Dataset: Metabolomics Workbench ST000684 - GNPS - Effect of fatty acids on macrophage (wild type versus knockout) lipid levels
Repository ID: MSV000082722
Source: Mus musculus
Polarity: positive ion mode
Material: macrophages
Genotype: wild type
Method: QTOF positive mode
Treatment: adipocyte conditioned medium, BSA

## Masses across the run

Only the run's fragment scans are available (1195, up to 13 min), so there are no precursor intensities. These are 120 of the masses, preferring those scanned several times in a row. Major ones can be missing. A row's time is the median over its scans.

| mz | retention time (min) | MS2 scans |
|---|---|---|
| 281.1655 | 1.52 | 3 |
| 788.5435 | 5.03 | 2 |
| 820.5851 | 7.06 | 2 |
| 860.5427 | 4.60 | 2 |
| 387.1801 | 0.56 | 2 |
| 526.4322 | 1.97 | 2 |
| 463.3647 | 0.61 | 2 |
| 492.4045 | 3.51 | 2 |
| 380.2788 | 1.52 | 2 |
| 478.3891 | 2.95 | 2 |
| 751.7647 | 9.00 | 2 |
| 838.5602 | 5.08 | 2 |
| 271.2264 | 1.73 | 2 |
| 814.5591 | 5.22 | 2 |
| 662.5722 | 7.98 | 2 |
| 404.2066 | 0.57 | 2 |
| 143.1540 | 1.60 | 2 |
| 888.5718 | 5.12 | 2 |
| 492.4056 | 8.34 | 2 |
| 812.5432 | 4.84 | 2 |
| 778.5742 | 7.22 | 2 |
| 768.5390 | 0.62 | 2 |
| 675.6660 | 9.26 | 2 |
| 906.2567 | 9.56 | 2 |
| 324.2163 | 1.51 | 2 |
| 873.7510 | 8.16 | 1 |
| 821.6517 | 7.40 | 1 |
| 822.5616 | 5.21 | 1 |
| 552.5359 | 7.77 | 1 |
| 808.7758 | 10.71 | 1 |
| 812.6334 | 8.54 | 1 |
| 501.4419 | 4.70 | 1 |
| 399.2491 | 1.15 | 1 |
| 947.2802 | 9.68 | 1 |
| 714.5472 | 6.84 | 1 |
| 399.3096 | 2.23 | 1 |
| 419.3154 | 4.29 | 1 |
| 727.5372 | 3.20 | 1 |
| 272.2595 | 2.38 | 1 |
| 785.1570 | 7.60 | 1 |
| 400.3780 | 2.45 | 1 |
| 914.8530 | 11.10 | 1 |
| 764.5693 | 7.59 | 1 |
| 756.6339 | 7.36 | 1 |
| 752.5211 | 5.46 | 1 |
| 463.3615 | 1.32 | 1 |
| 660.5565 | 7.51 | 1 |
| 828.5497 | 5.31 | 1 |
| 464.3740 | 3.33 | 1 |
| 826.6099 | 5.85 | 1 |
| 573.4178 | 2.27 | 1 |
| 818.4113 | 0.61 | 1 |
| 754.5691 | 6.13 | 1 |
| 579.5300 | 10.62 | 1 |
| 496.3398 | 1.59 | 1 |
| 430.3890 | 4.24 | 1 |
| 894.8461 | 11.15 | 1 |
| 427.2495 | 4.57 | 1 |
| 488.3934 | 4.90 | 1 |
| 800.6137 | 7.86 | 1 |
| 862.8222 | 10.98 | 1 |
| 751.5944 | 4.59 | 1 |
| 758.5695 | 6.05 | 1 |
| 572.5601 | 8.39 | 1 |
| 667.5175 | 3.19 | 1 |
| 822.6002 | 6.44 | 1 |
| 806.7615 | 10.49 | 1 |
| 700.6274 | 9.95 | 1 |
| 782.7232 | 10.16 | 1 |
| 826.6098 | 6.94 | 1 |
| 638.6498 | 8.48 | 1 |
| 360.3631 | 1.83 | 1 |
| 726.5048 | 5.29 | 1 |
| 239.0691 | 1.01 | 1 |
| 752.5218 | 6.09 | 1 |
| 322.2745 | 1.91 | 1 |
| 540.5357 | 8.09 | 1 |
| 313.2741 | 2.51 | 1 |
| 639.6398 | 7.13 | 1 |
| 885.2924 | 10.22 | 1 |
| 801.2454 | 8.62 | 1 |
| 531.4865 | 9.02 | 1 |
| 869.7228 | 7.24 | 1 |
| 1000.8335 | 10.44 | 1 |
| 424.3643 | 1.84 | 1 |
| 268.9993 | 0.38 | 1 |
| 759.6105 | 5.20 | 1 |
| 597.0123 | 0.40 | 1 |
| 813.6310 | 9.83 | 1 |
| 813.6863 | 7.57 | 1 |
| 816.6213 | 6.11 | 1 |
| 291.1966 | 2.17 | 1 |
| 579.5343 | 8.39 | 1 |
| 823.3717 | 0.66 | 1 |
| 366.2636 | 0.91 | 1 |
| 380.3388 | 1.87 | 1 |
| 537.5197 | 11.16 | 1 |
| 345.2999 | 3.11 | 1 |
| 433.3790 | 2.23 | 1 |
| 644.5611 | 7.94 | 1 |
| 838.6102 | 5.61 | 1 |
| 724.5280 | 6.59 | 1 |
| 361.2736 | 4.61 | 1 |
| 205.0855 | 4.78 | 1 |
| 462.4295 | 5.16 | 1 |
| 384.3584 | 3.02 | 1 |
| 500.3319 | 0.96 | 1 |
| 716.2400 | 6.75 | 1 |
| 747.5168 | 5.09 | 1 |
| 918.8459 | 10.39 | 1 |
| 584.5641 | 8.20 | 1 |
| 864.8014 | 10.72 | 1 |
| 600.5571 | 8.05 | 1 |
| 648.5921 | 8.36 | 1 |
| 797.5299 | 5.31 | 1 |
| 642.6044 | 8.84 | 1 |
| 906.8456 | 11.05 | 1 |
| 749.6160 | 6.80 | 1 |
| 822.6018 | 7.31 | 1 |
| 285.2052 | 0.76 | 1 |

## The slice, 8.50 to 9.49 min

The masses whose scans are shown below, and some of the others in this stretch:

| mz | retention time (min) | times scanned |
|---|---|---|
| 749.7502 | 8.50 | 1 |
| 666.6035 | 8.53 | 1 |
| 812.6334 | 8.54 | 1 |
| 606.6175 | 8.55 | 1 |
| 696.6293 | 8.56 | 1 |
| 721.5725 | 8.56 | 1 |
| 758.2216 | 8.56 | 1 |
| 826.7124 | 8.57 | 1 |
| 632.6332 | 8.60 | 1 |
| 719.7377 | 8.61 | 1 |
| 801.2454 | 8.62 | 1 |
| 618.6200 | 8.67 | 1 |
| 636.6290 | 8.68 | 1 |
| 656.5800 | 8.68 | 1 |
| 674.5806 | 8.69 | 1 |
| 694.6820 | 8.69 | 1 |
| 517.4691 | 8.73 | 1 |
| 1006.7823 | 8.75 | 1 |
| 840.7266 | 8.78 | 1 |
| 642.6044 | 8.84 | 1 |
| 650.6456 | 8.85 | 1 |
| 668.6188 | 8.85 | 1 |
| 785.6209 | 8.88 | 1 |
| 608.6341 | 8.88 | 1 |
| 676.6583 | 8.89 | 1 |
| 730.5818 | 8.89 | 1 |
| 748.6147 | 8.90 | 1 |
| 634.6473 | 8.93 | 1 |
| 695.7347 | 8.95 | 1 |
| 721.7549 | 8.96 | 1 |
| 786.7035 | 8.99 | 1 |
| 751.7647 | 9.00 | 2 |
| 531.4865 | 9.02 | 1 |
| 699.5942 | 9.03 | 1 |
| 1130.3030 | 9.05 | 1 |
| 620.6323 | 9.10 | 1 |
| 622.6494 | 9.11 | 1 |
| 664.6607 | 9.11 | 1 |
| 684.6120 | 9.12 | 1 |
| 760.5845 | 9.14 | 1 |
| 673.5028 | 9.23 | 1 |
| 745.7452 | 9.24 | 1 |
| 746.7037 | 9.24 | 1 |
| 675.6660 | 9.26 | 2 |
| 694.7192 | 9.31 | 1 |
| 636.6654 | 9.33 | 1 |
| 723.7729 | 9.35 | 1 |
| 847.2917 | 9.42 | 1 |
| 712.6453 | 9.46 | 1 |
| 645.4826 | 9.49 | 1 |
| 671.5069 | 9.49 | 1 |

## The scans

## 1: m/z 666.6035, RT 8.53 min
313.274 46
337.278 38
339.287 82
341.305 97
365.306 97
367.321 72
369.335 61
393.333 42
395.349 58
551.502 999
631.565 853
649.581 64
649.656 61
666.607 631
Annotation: Fragment formulas: 631.565 C41H75O4+, 551.502 C35H67O4+, 365.306 C23H41O3+, 341.305 C21H41O3+. Ion C41H80NO5+, likely [M+NH4]+ of C41H76O5; structure open. Estimated probability 0.98. Likely class: Glycerolipids.

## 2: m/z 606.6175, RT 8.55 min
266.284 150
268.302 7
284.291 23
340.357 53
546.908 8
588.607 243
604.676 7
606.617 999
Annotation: Assigned ions: 588.607 C40H78NO+, 266.284 C18H36N+. The ion is C40H80NO2+. Estimated probability 1.00. Likely class: Sphingolipids.

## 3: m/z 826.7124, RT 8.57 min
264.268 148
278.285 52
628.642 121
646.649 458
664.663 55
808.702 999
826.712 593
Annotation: Fragment formulas: 808.702 C49H94NO7+, 646.649 C43H84NO2+. Ion C49H96NO8+, likely [M+H]+ of C49H95NO8; structure open. Estimated probability 0.99. Likely class: Sphingolipids.

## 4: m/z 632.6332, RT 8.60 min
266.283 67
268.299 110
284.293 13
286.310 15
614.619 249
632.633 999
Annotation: Fragment formulas: 286.310 C18H40NO+, 284.293 C18H38NO+, 268.299 C18H38N+, 266.283 C18H36N+. The ion is C42H82NO2+.

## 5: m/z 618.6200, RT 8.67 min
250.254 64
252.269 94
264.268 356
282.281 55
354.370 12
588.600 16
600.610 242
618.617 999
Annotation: Assigned ions: 600.610 C41H78NO+, 264.268 C18H34N+. The ion is C41H80NO2+. Estimated probability 1.00. Likely class: Sphingolipids.

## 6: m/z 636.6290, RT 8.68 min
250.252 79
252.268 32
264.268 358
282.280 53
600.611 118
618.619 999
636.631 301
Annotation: Fragment formulas: 618.619 C41H80NO2+, 264.268 C18H34N+, 250.252 C17H32N+. [M+H]+ of Cer 18:1;O2/23:0, C41H81NO3 (rule-based lipid annotation).

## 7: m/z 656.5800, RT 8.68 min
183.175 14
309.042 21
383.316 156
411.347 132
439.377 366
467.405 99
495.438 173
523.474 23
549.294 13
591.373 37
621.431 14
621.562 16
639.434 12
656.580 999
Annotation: Level 3: TG 36:0 | C39H74O6 | [M+NH4]+.

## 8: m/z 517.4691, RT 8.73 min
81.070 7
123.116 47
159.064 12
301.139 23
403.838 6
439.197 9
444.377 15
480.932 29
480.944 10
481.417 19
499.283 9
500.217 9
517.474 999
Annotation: Small ions: 123.116 C9H15+, 81.070 C6H9+.

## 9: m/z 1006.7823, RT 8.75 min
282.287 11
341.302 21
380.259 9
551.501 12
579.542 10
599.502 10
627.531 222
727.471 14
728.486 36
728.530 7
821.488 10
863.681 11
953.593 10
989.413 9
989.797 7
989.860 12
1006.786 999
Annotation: Assigned ions: 728.486 C39H71NO9P+, 627.531 C41H71O4+, 599.502 C39H67O4+. Ion formula probably C59H109NO9P+. Estimated probability 0.64.
Ranked candidates for C59H108NO9P [M+H]+: CCC=CCC=CCC=CCC=CCCCCCCC(=O)OC(COC(=O)CCCCCCCCCCCCCCCCC)COP(=O)(O)OCCNC(=O)CCCCCCCCCCCCCCC: 0.07 | CCC=CCC=CCC=CCC=CCCCCCCC(=O)OCC(COP(=O)(O)OCCNC(=O)CCCCCCCCCCCCCCC)OC(=O)CCCCCCCCCCCCCCCCC: 0.06 | none of these: 0.87

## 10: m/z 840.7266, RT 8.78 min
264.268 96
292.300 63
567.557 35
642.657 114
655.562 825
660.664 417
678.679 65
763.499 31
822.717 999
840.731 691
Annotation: Fragments: 822.717 C50H96NO7+, 660.664 C44H86NO2+. Ion C50H98NO8+, likely [M+H]+ of C50H97NO8; structure open. Estimated probability 0.95.

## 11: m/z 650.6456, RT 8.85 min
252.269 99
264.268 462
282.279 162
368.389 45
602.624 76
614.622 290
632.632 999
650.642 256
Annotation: Assigned product ions: 632.632 C42H82NO2+, 614.622 C42H80NO+, 282.279 C18H36NO+, 264.268 C18H34N+. [M+H]+ of Cer 18:1;O2/24:0, C42H83NO3 (rule-based lipid annotation). Double-bond positions are not determined.

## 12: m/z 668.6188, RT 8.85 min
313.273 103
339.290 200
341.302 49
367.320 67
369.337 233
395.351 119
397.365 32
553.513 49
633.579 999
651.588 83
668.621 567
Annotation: Peaks explained: 633.579 C41H77O4+, 395.351 C25H47O3+, 369.337 C23H45O3+, 339.290 C21H39O3+. Fragments are those of a diacylglycerol. Mass fits DG 38:1, C41H78O5, as [M+NH4]+.

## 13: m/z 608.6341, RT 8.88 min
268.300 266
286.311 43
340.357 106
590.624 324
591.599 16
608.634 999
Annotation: Ion C40H82NO2+, likely [M+H]+ of C40H81NO2; structure open. Estimated probability 1.00. Likely class: Fatty Acyls.

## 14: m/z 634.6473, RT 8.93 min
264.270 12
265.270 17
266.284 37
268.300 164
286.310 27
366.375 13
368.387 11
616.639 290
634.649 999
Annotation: Fragment formulas: 616.639 C42H82NO+, 268.300 C18H38N+, 266.284 C18H36N+. The ion is C42H84NO2+. Estimated probability 1.00.

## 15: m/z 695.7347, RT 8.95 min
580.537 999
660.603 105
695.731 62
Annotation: Reads as inorganic or metal-containing ion. Estimated probability 0.80.

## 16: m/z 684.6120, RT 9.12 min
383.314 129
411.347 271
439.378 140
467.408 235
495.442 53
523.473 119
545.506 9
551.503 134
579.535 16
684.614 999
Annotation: Fragment formulas: 551.503 C35H67O4+, 467.408 C29H55O4+, 439.378 C27H51O4+, 411.347 C25H47O4+. Level 3: TG 38:0 | C41H78O6 | [M+NH4]+.

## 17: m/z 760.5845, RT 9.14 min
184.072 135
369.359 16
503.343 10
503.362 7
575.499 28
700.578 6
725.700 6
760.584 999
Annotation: PC 34:1, C42H82NO8P, [M+H]+; phosphatidylcholine by its class-specific fragments.

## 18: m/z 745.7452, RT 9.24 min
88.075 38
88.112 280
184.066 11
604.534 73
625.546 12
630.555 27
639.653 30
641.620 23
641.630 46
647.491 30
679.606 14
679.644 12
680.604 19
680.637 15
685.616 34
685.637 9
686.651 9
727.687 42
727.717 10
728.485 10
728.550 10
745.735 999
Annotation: Small ions: 88.112 C5H14N+, 88.075 C4H10NO+.

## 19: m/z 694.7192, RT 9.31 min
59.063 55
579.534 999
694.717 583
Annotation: Reads as inorganic or metal-containing ion. Estimated probability 0.80.

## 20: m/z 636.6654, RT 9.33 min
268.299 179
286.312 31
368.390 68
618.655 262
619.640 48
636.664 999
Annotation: Neutral losses: NH3 to 619.640, H2O to 618.655. Peaks explained: 618.655 C42H84NO+, 368.390 C24H50NO+, 268.299 C18H38N+. Tentatively N-[(2S,3R)-3-hydroxyoctadecan-2-yl]tetracosanamide, CCCCCCCCCCCCCCCCCCCCCCCC(=O)NC(C)C(O)CCCCCCCCCCCCCCC or a related isomer (C42H85NO2, [M+H]+). Estimated probability 0.53.

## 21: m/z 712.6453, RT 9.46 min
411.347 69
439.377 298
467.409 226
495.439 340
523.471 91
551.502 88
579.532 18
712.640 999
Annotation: Assigned ions: 495.439 C31H59O4+, 467.409 C29H55O4+, 439.377 C27H51O4+. triacylglycerol; TG 40:0; C43H82O6; [M+NH4]+.

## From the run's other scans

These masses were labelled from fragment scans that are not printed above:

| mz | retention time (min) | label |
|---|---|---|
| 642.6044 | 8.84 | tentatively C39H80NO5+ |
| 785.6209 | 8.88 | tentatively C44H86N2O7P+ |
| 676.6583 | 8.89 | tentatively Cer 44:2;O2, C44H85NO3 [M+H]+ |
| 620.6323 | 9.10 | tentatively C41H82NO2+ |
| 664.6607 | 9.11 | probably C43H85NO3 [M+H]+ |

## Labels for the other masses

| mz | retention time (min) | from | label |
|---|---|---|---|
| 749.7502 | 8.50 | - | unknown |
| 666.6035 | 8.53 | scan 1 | probably C41H76O5 [M+NH4]+ |
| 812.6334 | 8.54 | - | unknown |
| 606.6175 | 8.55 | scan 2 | C40H80NO2+ |
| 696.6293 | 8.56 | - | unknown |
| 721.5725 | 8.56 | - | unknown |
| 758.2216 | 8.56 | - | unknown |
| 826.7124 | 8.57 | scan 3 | probably C49H95NO8 [M+H]+ |
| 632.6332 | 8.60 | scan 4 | probably C42H82NO2+ |
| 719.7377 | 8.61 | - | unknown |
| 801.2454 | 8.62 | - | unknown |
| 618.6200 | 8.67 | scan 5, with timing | probably [M+H-H2O]+ of the molecule that gives 636.6290 (Cer 18:1;O2/23:0) |
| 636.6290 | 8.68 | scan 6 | Cer 18:1;O2/23:0, C41H81NO3 [M+H]+ |
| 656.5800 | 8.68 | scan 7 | TG 36:0, C39H74O6 [M+NH4]+ |
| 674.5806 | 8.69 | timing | probably [M+K]+ of the molecule that gives 636.6290 (Cer 18:1;O2/23:0) |
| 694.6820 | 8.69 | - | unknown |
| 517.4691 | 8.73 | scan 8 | unknown |
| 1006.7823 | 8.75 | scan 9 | tentatively C59H109NO9P+ |
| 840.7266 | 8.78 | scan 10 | probably C50H97NO8 [M+H]+ |
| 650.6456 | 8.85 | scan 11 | Cer 18:1;O2/24:0, C42H83NO3 [M+H]+ |
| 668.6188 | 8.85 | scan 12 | DG 38:1, C41H78O5 [M+NH4]+ |
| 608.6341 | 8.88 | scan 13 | probably C40H81NO2 [M+H]+ |
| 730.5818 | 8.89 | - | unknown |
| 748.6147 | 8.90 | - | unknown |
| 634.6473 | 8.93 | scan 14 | C42H84NO2+ |
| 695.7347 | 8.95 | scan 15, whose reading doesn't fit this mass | unknown |
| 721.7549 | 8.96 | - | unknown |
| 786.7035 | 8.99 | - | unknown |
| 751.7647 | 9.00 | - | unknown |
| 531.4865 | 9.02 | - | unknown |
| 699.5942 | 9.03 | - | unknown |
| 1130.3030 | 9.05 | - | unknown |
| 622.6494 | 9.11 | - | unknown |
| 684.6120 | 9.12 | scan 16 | TG 38:0, C41H78O6 [M+NH4]+ |
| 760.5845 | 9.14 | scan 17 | PC 34:1, C42H82NO8P [M+H]+ |
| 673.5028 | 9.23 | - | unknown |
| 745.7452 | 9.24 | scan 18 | unknown |
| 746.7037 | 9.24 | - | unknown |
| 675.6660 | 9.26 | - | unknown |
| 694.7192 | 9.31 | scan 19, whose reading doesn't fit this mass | unknown |
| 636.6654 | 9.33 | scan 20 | tentatively N-[(2S,3R)-3-hydroxyoctadecan-2-yl]tetracosanamide or an isomer, C42H85NO2 [M+H]+ |
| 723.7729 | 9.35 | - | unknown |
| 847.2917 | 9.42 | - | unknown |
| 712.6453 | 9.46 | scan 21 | TG 40:0, C43H82O6 [M+NH4]+ |
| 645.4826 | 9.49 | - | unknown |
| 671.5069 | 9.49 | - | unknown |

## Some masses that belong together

- At 8.68 min, 3 masses probably come from one molecule, Cer 18:1;O2/23:0 (C41H81NO3): 636.6290 [M+H]+, 674.5806 [M+K]+ and 618.6200 [M+H-H2O]+.